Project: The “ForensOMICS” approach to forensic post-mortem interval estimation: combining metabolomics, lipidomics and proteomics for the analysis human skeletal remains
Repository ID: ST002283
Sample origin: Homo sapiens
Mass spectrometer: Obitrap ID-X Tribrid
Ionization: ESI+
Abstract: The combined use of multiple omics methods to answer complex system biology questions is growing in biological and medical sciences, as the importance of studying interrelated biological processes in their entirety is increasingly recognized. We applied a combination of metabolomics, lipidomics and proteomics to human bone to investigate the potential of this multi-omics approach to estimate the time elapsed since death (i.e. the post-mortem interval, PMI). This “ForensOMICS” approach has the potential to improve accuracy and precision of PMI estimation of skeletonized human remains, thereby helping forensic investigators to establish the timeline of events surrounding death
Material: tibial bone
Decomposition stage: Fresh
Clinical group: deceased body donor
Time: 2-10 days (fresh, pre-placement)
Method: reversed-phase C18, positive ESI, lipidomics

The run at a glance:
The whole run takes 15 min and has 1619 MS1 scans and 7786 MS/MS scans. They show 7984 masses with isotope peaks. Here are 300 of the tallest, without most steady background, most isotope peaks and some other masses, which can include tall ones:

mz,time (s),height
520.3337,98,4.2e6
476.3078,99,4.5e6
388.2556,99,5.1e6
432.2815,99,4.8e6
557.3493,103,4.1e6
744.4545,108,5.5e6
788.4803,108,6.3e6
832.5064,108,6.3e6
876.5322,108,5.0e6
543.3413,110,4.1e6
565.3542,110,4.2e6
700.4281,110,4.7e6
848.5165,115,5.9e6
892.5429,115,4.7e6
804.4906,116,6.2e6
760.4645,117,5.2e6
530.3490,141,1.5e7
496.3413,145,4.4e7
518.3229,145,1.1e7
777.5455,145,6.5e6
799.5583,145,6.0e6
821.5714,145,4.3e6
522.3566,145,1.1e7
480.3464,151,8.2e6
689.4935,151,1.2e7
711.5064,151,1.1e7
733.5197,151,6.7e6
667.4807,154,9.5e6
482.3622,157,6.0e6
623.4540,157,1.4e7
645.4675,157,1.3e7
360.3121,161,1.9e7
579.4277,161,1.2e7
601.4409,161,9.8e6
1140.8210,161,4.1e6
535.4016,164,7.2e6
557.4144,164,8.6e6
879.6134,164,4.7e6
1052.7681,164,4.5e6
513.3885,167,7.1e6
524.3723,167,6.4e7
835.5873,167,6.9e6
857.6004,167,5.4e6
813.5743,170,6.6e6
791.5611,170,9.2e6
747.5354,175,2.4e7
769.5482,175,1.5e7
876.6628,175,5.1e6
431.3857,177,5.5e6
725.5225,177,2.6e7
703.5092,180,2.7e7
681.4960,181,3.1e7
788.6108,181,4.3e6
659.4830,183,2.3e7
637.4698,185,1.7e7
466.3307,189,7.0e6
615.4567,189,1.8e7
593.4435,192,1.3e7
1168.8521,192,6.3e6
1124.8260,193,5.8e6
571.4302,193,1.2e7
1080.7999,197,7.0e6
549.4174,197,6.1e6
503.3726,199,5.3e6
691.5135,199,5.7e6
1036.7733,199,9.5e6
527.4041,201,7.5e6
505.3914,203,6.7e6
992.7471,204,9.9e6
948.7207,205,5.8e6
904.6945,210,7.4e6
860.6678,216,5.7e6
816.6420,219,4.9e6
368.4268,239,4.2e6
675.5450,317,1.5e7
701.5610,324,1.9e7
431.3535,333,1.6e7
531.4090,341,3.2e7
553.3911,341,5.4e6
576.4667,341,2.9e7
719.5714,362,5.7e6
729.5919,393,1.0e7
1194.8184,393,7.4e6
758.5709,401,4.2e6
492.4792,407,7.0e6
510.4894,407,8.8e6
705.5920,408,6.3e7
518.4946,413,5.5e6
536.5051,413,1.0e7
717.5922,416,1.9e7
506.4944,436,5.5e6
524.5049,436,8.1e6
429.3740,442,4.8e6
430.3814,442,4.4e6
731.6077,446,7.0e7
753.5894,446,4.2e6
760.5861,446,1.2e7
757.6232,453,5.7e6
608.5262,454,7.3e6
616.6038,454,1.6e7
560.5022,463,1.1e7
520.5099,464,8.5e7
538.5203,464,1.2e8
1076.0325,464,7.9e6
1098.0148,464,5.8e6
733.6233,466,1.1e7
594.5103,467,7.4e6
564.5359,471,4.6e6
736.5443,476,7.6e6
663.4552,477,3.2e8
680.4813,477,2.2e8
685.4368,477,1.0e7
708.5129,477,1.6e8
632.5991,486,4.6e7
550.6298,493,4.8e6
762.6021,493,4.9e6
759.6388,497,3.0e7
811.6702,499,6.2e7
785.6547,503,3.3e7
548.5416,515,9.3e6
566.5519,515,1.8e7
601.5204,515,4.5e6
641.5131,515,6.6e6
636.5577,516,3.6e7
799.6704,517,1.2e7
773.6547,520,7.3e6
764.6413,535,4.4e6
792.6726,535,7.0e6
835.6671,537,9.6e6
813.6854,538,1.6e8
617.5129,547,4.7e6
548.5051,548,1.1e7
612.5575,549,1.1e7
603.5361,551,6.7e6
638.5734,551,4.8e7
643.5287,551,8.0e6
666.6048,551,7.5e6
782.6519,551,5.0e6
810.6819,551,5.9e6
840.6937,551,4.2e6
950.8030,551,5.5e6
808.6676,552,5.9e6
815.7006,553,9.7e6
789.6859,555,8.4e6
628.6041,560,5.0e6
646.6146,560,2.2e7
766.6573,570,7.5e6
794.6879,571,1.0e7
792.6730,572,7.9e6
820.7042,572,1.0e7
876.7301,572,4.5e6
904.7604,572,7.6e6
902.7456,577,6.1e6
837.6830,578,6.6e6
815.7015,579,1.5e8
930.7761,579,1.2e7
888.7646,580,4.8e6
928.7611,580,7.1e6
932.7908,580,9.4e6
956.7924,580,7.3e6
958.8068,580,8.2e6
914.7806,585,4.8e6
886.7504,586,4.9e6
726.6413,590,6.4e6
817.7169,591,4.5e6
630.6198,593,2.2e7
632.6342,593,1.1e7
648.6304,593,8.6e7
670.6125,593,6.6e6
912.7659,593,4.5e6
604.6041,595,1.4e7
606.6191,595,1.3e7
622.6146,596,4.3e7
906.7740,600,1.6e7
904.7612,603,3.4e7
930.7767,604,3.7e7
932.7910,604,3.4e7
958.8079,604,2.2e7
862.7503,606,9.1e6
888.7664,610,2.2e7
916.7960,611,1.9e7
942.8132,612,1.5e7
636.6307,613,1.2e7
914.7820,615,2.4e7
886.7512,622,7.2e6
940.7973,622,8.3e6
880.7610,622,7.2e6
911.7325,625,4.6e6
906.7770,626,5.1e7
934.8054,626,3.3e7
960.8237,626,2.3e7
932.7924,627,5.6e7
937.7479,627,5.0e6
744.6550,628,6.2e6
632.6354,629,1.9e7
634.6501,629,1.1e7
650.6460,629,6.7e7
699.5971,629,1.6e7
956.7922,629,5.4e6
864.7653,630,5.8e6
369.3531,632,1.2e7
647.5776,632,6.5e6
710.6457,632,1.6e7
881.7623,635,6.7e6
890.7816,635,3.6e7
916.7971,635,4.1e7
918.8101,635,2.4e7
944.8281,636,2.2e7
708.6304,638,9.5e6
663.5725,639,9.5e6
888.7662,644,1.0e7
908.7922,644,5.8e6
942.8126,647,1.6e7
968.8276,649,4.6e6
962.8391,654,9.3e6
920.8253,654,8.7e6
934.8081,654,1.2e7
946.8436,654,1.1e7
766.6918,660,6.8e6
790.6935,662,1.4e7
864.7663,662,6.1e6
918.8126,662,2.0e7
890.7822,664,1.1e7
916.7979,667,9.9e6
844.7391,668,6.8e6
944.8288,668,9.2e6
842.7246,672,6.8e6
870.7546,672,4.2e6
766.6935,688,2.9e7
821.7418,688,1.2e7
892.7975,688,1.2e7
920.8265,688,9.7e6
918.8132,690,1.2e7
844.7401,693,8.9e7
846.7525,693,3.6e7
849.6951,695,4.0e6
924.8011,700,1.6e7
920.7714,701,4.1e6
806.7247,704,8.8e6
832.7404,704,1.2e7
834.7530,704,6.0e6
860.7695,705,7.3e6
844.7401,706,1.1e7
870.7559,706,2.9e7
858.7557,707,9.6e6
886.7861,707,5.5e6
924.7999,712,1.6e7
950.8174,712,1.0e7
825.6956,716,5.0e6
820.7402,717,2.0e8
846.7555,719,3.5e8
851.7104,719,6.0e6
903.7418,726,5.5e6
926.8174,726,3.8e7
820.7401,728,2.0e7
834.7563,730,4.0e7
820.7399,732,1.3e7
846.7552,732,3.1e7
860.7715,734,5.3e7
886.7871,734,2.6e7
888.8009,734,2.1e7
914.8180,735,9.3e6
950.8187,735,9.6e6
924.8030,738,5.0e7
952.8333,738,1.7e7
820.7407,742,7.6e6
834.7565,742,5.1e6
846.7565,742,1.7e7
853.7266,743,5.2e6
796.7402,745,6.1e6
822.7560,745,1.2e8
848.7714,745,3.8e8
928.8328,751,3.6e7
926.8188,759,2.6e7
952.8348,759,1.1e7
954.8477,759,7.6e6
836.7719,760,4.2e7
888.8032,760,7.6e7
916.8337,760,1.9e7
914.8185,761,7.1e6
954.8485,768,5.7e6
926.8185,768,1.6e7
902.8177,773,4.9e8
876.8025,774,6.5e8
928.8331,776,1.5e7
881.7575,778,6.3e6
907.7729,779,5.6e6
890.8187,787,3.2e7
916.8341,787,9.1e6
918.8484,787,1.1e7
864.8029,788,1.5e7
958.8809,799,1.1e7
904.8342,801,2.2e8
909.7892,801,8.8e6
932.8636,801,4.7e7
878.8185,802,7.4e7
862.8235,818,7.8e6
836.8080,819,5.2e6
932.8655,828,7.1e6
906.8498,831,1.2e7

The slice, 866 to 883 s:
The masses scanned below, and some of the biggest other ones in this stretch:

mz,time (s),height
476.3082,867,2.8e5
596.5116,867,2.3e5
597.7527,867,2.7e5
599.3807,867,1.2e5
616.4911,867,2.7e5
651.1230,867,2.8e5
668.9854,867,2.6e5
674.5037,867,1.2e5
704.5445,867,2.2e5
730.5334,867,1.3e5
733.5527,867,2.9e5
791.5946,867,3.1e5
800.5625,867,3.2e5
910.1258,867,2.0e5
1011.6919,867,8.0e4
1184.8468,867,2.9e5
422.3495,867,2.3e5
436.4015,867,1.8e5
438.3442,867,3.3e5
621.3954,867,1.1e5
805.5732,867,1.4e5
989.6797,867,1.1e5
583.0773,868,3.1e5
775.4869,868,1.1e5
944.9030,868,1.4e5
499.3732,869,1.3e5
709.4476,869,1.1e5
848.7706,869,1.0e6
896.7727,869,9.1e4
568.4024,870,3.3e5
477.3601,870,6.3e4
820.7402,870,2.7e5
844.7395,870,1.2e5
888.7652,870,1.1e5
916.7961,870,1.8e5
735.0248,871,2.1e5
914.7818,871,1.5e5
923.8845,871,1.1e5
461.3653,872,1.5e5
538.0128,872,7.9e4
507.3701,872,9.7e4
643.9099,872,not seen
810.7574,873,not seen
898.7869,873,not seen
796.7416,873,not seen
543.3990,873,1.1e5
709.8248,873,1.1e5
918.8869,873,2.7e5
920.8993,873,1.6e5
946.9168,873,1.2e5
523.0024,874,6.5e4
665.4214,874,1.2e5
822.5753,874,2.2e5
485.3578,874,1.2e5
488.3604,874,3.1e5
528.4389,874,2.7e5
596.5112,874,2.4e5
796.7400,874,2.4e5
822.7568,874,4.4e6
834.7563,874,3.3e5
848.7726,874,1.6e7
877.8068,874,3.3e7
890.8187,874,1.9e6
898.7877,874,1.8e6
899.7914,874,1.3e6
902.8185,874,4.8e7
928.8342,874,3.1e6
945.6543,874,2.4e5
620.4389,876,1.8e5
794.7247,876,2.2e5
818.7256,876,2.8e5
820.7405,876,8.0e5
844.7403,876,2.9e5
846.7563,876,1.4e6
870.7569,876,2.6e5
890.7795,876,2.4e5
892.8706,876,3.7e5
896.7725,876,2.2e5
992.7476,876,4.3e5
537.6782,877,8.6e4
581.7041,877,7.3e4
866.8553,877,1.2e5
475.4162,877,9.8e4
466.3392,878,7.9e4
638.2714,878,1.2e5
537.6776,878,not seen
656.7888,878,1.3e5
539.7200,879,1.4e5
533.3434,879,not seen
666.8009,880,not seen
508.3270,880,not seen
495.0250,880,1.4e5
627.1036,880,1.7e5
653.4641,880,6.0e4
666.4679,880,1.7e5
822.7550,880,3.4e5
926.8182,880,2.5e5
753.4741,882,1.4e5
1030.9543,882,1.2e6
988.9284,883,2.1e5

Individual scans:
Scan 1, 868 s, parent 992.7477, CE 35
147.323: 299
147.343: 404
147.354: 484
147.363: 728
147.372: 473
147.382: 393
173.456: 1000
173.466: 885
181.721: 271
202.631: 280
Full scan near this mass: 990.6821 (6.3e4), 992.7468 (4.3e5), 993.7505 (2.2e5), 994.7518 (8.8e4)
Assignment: Ion formula C50H106NO17+; adduct and structure open. A better scan would help confirm this. Some main peaks are unassigned, so the spectrum may be mixed.

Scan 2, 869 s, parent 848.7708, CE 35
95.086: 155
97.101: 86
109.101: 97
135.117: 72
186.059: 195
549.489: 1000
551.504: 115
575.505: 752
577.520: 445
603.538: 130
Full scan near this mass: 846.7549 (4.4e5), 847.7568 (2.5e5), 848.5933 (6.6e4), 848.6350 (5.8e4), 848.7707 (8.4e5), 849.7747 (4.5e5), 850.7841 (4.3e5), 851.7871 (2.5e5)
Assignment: [M+NH4]+ of TG 50:2, C53H98O6 (rule-based lipid annotation).
Peaks:
  95.086: C7H11+
  97.101: C7H13+
  109.101: C8H13+
  135.117: C10H15+
  549.489: C35H65O4+
  551.504: C35H67O4+
  575.505: C37H67O4+
  577.520: C37H69O4+

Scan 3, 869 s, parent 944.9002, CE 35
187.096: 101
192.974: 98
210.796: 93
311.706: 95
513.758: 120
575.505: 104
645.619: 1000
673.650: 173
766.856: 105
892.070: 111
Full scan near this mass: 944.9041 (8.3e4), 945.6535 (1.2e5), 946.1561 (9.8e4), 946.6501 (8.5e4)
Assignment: Tentative composition C61H118NO5+.
Peaks:
  187.096: C9H15O4+
  575.505: C37H67O4+
  645.619: C43H81O3+
  673.650: C45H85O3+

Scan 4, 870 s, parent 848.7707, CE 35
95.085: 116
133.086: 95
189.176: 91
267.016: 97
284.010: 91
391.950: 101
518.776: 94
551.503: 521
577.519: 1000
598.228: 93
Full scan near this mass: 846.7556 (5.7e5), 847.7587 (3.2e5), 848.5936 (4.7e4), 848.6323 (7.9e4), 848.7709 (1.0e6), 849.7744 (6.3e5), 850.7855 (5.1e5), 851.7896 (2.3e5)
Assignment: Tentative composition C53H102NO6+.
Peaks:
  95.085: C7H11+
  551.503: C35H67O4+
  577.519: C37H69O4+

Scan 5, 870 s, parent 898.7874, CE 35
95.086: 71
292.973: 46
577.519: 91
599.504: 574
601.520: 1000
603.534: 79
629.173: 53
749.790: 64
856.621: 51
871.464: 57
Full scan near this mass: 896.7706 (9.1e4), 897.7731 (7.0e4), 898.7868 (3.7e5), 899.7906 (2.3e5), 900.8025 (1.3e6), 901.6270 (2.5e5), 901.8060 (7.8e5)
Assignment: Ion C57H104NO6+, likely [M+NH4]+ of C57H100O6; structure open. Confidence 0.95. Likely class: Glycerolipids.
Peaks:
  95.086: C7H11+
  577.519: C37H69O4+
  599.504: C39H67O4+
  601.520: C39H69O4+
  603.534: C39H71O4+
  749.790: C54H101+

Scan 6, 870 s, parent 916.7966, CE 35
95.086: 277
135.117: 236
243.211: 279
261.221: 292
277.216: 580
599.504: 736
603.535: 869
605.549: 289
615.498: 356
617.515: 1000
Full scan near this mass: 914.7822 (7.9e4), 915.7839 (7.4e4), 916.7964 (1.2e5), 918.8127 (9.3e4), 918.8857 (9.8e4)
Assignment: Ion C57H106NO7+, likely [M+NH4]+ of C57H102O7; structure open. Confidence 0.90.
Peaks:
  95.086: C7H11+
  135.117: C10H15+
  243.211: C18H27+
  261.221: C18H29O+
  277.216: C18H29O2+
  599.504: C39H67O4+
  603.535: C39H71O4+
  605.549: C39H73O4+
  615.498: C39H67O5+
  617.515: C39H69O5+

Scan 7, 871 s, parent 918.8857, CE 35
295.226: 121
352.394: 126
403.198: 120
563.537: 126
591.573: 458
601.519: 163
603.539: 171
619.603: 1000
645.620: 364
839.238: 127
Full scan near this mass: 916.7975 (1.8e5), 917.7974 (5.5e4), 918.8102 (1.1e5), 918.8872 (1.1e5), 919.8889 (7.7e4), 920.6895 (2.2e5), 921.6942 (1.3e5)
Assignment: Tentative composition C59H116NO5+.
Peaks:
  295.226: C18H31O3+
  352.394: C24H50N+
  591.573: C39H75O3+
  619.603: C41H79O3+
  645.620: C43H81O3+

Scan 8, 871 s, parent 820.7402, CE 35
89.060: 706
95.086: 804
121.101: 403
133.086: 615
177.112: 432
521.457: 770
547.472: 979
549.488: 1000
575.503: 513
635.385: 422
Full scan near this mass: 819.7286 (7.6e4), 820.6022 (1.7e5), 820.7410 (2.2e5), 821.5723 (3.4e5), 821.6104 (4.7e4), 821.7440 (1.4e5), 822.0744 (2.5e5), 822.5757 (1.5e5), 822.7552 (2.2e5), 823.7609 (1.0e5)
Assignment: triacylglycerol; TG 48:2; C51H94O6; [M+NH4]+.
Peaks:
  95.086: C7H11+
  121.101: C9H13+
  521.457: C33H61O4+
  547.472: C35H63O4+
  549.488: C35H65O4+
  575.503: C37H67O4+

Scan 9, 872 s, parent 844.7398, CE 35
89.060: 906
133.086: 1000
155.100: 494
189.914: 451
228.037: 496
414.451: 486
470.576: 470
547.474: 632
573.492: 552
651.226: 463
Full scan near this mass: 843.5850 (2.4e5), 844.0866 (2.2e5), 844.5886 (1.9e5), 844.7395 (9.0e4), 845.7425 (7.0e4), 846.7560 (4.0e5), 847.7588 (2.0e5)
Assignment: Ion formula C53H98NO6+; adduct and structure open. Some main peaks are unassigned, so the spectrum may be mixed. The spectrum may be mixed.

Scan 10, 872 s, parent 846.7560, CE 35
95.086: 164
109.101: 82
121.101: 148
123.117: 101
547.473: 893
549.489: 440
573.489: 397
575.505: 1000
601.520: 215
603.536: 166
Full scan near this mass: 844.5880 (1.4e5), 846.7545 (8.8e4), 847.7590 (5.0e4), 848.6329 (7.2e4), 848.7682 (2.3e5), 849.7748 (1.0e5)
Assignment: Level 3: TG 50:3 | C53H96O6 | [M+NH4]+.
Peaks:
  95.086: C7H11+
  109.101: C8H13+
  121.101: C9H13+
  123.117: C9H15+
  547.473: C35H63O4+
  549.489: C35H65O4+
  573.489: C37H65O4+
  575.505: C37H67O4+
  601.520: C39H69O4+
  603.536: C39H71O4+

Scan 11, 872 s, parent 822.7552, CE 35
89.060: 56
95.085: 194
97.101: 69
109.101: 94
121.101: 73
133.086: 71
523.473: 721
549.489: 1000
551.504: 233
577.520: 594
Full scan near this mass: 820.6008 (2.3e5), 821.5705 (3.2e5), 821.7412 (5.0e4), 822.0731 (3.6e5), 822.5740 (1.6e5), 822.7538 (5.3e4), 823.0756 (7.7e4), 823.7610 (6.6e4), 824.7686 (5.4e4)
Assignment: C51H96O6, seen as [M+NH4]+: TG 48:1.
Peaks:
  95.085: C7H11+
  97.101: C7H13+
  109.101: C8H13+
  523.473: C33H63O4+
  549.489: C35H65O4+
  551.504: C35H67O4+
  577.520: C37H69O4+

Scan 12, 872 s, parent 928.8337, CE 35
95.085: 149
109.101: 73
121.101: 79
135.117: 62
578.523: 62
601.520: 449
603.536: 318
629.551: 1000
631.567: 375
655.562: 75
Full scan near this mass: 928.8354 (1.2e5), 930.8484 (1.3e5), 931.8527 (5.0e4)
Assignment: triacylglycerol; TG 56:4; C59H106O6; [M+NH4]+.
Peaks:
  95.085: C7H11+
  109.101: C8H13+
  121.101: C9H13+
  135.117: C10H15+
  601.520: C39H69O4+
  603.536: C39H71O4+
  629.551: C41H73O4+
  631.567: C41H75O4+

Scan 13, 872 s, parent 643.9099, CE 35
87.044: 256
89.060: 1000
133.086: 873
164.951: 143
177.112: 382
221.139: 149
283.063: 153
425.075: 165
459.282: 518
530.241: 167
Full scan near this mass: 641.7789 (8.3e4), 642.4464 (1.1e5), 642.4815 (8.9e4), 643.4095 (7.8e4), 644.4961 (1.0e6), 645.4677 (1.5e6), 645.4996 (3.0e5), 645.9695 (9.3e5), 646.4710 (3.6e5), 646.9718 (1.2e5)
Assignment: Small ions: 89.060 C4H9O2+, 87.044 C4H7O2+. Commonly read as 89.060 (polyethylene glycol unit), though other structures fit. No formula scored well. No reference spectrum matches.

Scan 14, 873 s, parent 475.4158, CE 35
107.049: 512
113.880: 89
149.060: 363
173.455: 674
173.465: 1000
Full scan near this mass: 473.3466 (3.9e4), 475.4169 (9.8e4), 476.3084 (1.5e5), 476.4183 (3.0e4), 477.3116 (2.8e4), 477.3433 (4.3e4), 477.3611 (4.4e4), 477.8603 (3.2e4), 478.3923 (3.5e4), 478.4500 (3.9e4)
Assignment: Ion formula C31H55O3+; adduct and structure open. A better scan would help confirm this. Some main peaks are unassigned, so the spectrum may be mixed.

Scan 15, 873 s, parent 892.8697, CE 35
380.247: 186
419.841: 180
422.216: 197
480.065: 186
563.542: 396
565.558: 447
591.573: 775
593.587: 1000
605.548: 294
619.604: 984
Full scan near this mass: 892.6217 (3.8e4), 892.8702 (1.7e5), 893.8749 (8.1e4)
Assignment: Tentative composition C57H114NO5+.
Peaks:
  563.542: C37H71O3+
  565.558: C37H73O3+
  591.573: C39H75O3+
  593.587: C39H77O3+
  619.604: C41H79O3+

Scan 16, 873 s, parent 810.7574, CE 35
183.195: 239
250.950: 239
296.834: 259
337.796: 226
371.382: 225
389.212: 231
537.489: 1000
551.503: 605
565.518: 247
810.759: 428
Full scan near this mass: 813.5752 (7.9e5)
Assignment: triacylglycerol; TG 47:0; C50H96O6; [M+NH4]+.
Peaks:
  537.489: C34H65O4+
  551.503: C35H67O4+
  565.518: C36H69O4+
  810.759: C50H100NO6+ (precursor)

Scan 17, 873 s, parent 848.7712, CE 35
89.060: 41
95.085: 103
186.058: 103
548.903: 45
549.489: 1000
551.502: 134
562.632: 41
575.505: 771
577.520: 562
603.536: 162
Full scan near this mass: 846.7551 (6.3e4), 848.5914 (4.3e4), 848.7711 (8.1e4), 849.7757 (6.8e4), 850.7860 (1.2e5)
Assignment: triacylglycerol; TG 50:2; C53H98O6; [M+NH4]+.
Peaks:
  95.085: C7H11+
  549.489: C35H65O4+
  551.502: C35H67O4+
  575.505: C37H67O4+
  577.520: C37H69O4+
  603.536: C39H71O4+

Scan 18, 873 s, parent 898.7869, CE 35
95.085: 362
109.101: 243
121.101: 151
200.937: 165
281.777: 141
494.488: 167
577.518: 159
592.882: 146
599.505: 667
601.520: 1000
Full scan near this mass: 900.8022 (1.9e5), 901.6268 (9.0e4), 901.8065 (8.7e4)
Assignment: triacylglycerol; TG 54:5; C57H100O6; [M+NH4]+. Only the total of carbons and double bonds is known.
Peaks:
  95.085: C7H11+
  109.101: C8H13+
  121.101: C9H13+
  577.518: C37H69O4+
  599.505: C39H67O4+
  601.520: C39H69O4+

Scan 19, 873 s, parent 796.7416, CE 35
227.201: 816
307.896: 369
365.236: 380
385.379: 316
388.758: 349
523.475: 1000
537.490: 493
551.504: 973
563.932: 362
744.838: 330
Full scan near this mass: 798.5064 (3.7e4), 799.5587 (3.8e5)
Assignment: Tentative composition C49H98NO6+.

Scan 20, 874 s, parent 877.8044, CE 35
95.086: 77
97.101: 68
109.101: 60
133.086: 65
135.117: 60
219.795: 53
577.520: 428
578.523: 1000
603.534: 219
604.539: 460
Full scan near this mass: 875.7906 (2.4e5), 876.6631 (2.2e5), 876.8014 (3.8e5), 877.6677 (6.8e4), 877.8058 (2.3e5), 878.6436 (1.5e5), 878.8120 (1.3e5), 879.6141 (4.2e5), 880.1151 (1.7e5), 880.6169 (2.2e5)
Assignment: Ion formula C55H106NO6+; adduct and structure open. The selected precursor is its M+1 isotope peak.

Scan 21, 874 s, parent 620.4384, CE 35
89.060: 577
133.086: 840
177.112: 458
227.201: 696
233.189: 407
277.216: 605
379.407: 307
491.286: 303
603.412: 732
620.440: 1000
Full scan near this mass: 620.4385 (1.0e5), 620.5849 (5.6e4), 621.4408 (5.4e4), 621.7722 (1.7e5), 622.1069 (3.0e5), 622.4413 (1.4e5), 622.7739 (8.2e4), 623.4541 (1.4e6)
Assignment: Ion formula C32H62NO10+; adduct and structure open. Confidence 0.97.
Peaks:
  89.060: C4H9O2+
  177.112: C8H17O4+
  227.201: C14H27O2+
  233.189: C16H25O+
  277.216: C18H29O2+
  491.286: C24H43O10+
  603.412: C32H59O10+ (NH3 lost)
  620.440: C32H62NO10+ (precursor)

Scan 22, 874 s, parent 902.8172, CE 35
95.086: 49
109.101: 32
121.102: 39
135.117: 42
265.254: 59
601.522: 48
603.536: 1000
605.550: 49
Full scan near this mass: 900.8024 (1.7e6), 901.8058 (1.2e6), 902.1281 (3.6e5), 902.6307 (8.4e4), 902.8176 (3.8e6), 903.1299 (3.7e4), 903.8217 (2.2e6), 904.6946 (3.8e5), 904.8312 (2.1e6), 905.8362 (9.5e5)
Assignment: Lipid: TG 54:3 (C57H104O6, [M+NH4]+). Only the total of carbons and double bonds is known.
Peaks:
  95.086: C7H11+
  135.117: C10H15+
  265.254: C18H33O+
  601.522: C39H69O4+
  603.536: C39H71O4+
  605.550: C39H73O4+

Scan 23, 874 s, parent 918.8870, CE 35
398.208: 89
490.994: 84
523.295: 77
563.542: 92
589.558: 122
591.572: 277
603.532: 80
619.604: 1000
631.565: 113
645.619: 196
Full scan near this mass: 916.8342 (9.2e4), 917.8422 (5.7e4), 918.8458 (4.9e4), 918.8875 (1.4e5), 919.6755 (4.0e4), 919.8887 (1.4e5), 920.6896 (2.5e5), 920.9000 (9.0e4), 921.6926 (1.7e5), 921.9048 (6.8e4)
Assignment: Tentative composition C59H116NO5+.
Peaks:
  563.542: C37H71O3+
  589.558: C39H73O3+
  591.572: C39H75O3+
  619.604: C41H79O3+
  645.619: C43H81O3+

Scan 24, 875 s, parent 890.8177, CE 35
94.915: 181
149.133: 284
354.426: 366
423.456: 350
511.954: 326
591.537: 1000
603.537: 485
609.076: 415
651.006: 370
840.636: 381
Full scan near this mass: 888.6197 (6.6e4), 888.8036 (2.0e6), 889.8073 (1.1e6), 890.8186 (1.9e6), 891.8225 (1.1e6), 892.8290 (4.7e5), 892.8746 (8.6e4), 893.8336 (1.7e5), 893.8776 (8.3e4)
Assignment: Lipid: TG 53:2 (C56H104O6, [M+NH4]+).
Peaks:
  149.133: C11H17+
  423.456: C29H59O+
  591.537: C38H71O4+
  603.537: C39H71O4+

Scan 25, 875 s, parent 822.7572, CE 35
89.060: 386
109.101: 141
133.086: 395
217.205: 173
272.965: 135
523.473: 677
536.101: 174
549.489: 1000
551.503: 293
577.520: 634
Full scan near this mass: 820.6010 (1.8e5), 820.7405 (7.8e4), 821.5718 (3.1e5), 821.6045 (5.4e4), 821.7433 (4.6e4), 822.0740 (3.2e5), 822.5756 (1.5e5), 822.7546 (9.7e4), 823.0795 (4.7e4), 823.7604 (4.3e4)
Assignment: Ion C51H100NO6+, likely [M+NH4]+ of C51H96O6; structure open. Confidence 0.98.
Peaks:
  109.101: C8H13+
  523.473: C33H63O4+
  549.489: C35H65O4+
  551.503: C35H67O4+
  577.520: C37H69O4+

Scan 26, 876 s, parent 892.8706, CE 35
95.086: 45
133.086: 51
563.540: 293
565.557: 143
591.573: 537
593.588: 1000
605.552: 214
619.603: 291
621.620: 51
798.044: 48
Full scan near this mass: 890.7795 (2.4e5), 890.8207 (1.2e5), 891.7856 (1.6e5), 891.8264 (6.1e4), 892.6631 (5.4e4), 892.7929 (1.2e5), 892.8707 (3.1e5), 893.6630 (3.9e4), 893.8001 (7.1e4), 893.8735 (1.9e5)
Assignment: Tentative composition C57H114NO5+.
Peaks:
  95.086: C7H11+
  563.540: C37H71O3+
  565.557: C37H73O3+
  591.573: C39H75O3+
  593.588: C39H77O3+
  619.603: C41H79O3+
  621.620: C41H81O3+

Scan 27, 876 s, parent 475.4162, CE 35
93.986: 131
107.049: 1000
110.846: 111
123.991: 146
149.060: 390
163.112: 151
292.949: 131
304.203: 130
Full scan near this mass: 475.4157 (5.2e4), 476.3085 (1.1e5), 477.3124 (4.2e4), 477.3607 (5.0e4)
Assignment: Ion C31H55O3+, likely [M+H]+ of C31H54O3; structure open. Confidence 0.92. Likely class: Fatty Acyls.
Candidates for C31H54O3 [M+H]+, with the chance of each:
  octadecyl 3-(3-tert-butyl-4-hydroxyphenyl)propanoate, CCCCCCCCCCCCCCCCCCOC(=O)CCc1ccc(O)c(C(C)(C)C)c1 0.52
  tetradecyl 3-(3,5-ditert-butyl-4-hydroxyphenyl)propanoate, CCCCCCCCCCCCCCOC(=O)CCc1cc(C(C)(C)C)c(O)c(C(C)(C)C)c1 0.04
  other 0.44
Peaks:
  107.049: C7H7O+
  149.060: C9H9O2+
  163.112: C11H15O+

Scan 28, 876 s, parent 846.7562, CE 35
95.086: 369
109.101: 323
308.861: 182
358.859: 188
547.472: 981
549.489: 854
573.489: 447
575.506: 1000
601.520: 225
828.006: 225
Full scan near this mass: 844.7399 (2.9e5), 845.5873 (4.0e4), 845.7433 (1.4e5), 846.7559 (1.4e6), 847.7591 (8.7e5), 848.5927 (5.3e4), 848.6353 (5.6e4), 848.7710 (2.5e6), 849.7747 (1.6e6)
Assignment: [M+NH4]+ of TG 50:3, C53H96O6 (rule-based lipid annotation).
Peaks:
  95.086: C7H11+
  109.101: C8H13+
  547.472: C35H63O4+
  549.489: C35H65O4+
  573.489: C37H65O4+
  575.506: C37H67O4+
  601.520: C39H69O4+

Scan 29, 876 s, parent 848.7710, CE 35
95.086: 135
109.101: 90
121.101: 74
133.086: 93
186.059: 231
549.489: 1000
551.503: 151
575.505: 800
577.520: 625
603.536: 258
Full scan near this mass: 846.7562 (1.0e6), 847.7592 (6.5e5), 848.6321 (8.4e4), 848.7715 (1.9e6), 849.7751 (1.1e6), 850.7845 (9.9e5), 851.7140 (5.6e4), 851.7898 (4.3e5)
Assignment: Level 3: TG 50:2 | C53H98O6 | [M+NH4]+.
Peaks:
  95.086: C7H11+
  109.101: C8H13+
  121.101: C9H13+
  549.489: C35H65O4+
  551.503: C35H67O4+
  575.505: C37H67O4+
  577.520: C37H69O4+
  603.536: C39H71O4+

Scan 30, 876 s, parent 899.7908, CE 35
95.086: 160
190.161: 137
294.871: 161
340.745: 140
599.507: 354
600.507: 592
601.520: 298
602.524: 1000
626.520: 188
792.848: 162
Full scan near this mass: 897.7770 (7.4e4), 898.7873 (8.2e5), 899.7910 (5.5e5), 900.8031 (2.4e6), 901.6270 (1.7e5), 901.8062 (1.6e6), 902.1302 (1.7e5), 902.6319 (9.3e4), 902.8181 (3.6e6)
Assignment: Ion formula C57H104NO6+; adduct and structure open. The selected precursor is its M+1 isotope peak.

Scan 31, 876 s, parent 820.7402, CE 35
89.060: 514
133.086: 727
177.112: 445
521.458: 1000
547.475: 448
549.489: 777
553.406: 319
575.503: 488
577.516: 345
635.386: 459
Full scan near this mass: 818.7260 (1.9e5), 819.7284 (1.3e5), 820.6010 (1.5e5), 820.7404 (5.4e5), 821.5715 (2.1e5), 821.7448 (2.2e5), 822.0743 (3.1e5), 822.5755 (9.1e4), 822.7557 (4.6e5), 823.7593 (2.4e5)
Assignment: Ion formula C51H98NO6+; adduct and structure open. Confidence 0.99. Likely class: Glycerolipids.
Peaks:
  521.458: C33H61O4+
  549.489: C35H65O4+
  575.503: C37H67O4+

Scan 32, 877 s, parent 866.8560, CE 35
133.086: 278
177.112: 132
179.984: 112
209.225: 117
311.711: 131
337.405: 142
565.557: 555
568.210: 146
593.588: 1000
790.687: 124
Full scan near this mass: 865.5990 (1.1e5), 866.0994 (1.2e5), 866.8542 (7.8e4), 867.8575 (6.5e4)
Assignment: Ion C55H112NO5+, likely [M+NH4]+ of C55H108O5; structure open. Confidence 0.93. Likely class: Glycerolipids. A better scan would help confirm this.
Peaks:
  565.557: C37H73O3+
  593.588: C39H77O3+

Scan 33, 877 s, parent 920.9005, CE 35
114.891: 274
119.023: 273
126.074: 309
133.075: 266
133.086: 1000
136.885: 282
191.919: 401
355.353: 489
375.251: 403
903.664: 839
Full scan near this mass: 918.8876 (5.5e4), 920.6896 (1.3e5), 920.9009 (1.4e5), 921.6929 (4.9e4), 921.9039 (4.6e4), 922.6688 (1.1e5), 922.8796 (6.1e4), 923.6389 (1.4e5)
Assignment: No formula scored well. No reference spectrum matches.

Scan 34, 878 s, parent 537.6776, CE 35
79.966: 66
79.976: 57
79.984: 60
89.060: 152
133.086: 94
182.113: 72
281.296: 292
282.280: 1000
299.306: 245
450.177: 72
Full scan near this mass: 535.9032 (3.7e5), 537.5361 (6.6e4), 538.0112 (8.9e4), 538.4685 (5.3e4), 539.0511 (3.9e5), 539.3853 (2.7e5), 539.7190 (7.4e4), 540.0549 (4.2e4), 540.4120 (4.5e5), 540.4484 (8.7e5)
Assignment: Small ions: 89.060 C4H9O2+. Commonly read as 89.060 (polyethylene glycol unit), though other structures fit. No formula scored well. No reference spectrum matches.

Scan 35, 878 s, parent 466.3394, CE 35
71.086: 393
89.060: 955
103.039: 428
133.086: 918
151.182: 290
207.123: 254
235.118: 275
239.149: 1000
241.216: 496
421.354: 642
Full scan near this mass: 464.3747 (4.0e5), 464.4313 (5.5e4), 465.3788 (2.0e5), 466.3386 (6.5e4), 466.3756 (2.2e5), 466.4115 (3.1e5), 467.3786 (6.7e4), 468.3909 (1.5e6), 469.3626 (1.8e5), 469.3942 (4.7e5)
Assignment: Small ions: 103.039 C4H7O3+, 89.060 C4H9O2+, 71.086 C5H11+. Commonly read as 89.060 (polyethylene glycol unit), though other structures fit. Tentative formulas, best first: C23H48NO8+, score 0.29. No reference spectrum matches. The spectrum may be mixed.

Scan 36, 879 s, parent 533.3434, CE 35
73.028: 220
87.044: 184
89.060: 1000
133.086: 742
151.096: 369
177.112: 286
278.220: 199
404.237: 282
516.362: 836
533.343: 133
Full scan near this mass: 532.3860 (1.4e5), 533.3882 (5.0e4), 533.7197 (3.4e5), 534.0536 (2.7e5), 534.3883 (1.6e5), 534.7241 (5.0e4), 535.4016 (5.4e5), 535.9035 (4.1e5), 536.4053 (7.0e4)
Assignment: Small ions: 151.096 C6H15O4+, 89.060 C4H9O2+, 87.044 C4H7O2+, 73.028 C3H5O2+. Commonly read as 89.060 (polyethylene glycol unit), though other structures fit. No formula scored well. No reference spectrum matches.

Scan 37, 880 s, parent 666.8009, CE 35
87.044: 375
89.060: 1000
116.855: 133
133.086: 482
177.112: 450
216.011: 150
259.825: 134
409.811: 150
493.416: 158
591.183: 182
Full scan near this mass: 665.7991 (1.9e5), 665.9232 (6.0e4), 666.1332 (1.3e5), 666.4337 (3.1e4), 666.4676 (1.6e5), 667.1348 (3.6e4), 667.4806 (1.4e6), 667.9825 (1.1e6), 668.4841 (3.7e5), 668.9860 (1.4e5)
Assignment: Small ions: 89.060 C4H9O2+, 87.044 C4H7O2+. Commonly read as 89.060 (polyethylene glycol unit), though other structures fit. No formula scored well. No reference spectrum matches.

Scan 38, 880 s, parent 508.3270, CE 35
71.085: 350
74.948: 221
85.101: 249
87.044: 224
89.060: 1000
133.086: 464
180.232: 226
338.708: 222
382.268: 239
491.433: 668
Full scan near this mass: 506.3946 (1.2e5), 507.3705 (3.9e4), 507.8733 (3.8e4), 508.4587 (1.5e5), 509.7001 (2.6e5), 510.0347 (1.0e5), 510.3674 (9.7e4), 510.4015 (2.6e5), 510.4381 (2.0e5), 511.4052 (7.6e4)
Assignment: Small ions: 89.060 C4H9O2+, 87.044 C4H7O2+, 85.101 C6H13+, 71.085 C5H11+. Commonly read as 89.060 (polyethylene glycol unit), though other structures fit. No formula scored well. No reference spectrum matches.

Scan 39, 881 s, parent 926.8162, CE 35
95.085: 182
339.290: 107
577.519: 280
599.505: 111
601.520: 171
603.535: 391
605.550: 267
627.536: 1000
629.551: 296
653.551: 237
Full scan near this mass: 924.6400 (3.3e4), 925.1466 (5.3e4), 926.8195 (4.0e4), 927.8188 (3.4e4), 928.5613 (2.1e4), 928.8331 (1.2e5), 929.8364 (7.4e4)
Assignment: Tentative composition C59H108NO6+.
Peaks:
  95.085: C7H11+
  339.290: C21H39O3+
  577.519: C37H69O4+
  599.505: C39H67O4+
  601.520: C39H69O4+
  603.535: C39H71O4+
  605.550: C39H73O4+
  627.536: C41H71O4+
  629.551: C41H73O4+
  653.551: C43H73O4+

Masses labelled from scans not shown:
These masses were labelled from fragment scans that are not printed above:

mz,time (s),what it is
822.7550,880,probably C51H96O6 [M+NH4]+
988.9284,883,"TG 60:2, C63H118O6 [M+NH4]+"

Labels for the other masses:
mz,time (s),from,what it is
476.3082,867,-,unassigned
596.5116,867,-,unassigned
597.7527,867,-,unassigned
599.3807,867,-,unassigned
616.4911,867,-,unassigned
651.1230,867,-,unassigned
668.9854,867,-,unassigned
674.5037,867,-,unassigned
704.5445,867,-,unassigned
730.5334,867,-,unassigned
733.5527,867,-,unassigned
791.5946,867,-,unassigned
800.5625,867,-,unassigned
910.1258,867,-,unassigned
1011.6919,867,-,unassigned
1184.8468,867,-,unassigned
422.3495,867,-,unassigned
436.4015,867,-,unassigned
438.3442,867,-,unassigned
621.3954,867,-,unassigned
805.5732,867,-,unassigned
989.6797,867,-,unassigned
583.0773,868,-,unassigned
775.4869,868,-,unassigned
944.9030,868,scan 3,tentatively C61H118NO5+
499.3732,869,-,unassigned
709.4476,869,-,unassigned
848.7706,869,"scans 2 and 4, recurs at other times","TG 50:2, C53H98O6 [M+NH4]+ (perhaps background, or a peak's tail)"
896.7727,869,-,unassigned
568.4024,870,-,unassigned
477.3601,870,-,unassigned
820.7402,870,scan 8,"TG 48:2, C51H94O6 [M+NH4]+"
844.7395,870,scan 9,probably C53H98NO6+ (the spectrum may be mixed)
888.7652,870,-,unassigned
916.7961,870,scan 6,probably C57H102O7 [M+NH4]+
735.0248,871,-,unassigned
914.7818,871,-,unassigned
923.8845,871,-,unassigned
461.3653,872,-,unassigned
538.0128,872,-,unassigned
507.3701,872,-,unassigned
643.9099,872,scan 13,unassigned
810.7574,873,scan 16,"TG 47:0, C50H96O6 [M+NH4]+ (not in the survey scan, so doubtful)"
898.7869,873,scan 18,"TG 54:5, C57H100O6 [M+NH4]+ (not in the survey scan, so doubtful)"
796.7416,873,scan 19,"tentatively C49H98NO6+ (not in the survey scan, so doubtful)"
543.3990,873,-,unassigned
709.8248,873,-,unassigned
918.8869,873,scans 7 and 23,tentatively C59H116NO5+
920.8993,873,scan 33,unassigned
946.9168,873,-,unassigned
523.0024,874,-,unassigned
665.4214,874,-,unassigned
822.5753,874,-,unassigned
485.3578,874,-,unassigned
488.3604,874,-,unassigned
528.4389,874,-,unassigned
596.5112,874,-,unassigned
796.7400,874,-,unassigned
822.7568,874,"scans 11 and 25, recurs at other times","putatively TG 48:1, C51H96O6 [M+NH4]+ (perhaps background, or a peak's tail)"
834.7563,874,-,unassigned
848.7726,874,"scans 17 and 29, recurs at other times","TG 50:2, C53H98O6 [M+NH4]+ (perhaps background, or a peak's tail)"
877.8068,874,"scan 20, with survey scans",probably an isotope peak of 876.8028
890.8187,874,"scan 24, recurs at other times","TG 53:2, C56H104O6 [M+NH4]+ (perhaps background, or a peak's tail)"
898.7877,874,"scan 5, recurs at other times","probably C57H100O6 [M+NH4]+ (perhaps background, or a peak's tail)"
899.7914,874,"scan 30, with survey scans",probably an isotope peak of 898.7877
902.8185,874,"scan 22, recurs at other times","TG 54:3, C57H104O6 [M+NH4]+ (perhaps background, or a peak's tail)"
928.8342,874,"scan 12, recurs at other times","TG 56:4, C59H106O6 [M+NH4]+ (perhaps background, or a peak's tail)"
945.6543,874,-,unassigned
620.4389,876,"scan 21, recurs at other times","C32H62NO10+ (perhaps background, or a peak's tail)"
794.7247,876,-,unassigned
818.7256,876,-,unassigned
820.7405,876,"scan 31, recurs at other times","C51H98NO6+ (perhaps background, or a peak's tail)"
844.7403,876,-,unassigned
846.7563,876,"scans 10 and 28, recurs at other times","TG 50:3, C53H96O6 [M+NH4]+ (perhaps background, or a peak's tail)"
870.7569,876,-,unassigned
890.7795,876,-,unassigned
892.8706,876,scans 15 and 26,tentatively C57H114NO5+
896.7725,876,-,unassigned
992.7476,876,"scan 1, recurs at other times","probably C50H106NO17+ (the spectrum may be mixed) (perhaps background, or a peak's tail)"
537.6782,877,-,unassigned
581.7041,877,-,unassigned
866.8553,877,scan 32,probably C55H108O5 [M+NH4]+
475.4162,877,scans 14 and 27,probably C31H54O3 [M+H]+
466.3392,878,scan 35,unassigned
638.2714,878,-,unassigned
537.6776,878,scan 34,unassigned
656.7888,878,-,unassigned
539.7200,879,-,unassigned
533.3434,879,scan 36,unassigned
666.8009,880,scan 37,unassigned
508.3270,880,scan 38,unassigned
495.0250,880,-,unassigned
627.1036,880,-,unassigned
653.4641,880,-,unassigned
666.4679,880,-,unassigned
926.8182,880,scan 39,tentatively C59H108NO6+
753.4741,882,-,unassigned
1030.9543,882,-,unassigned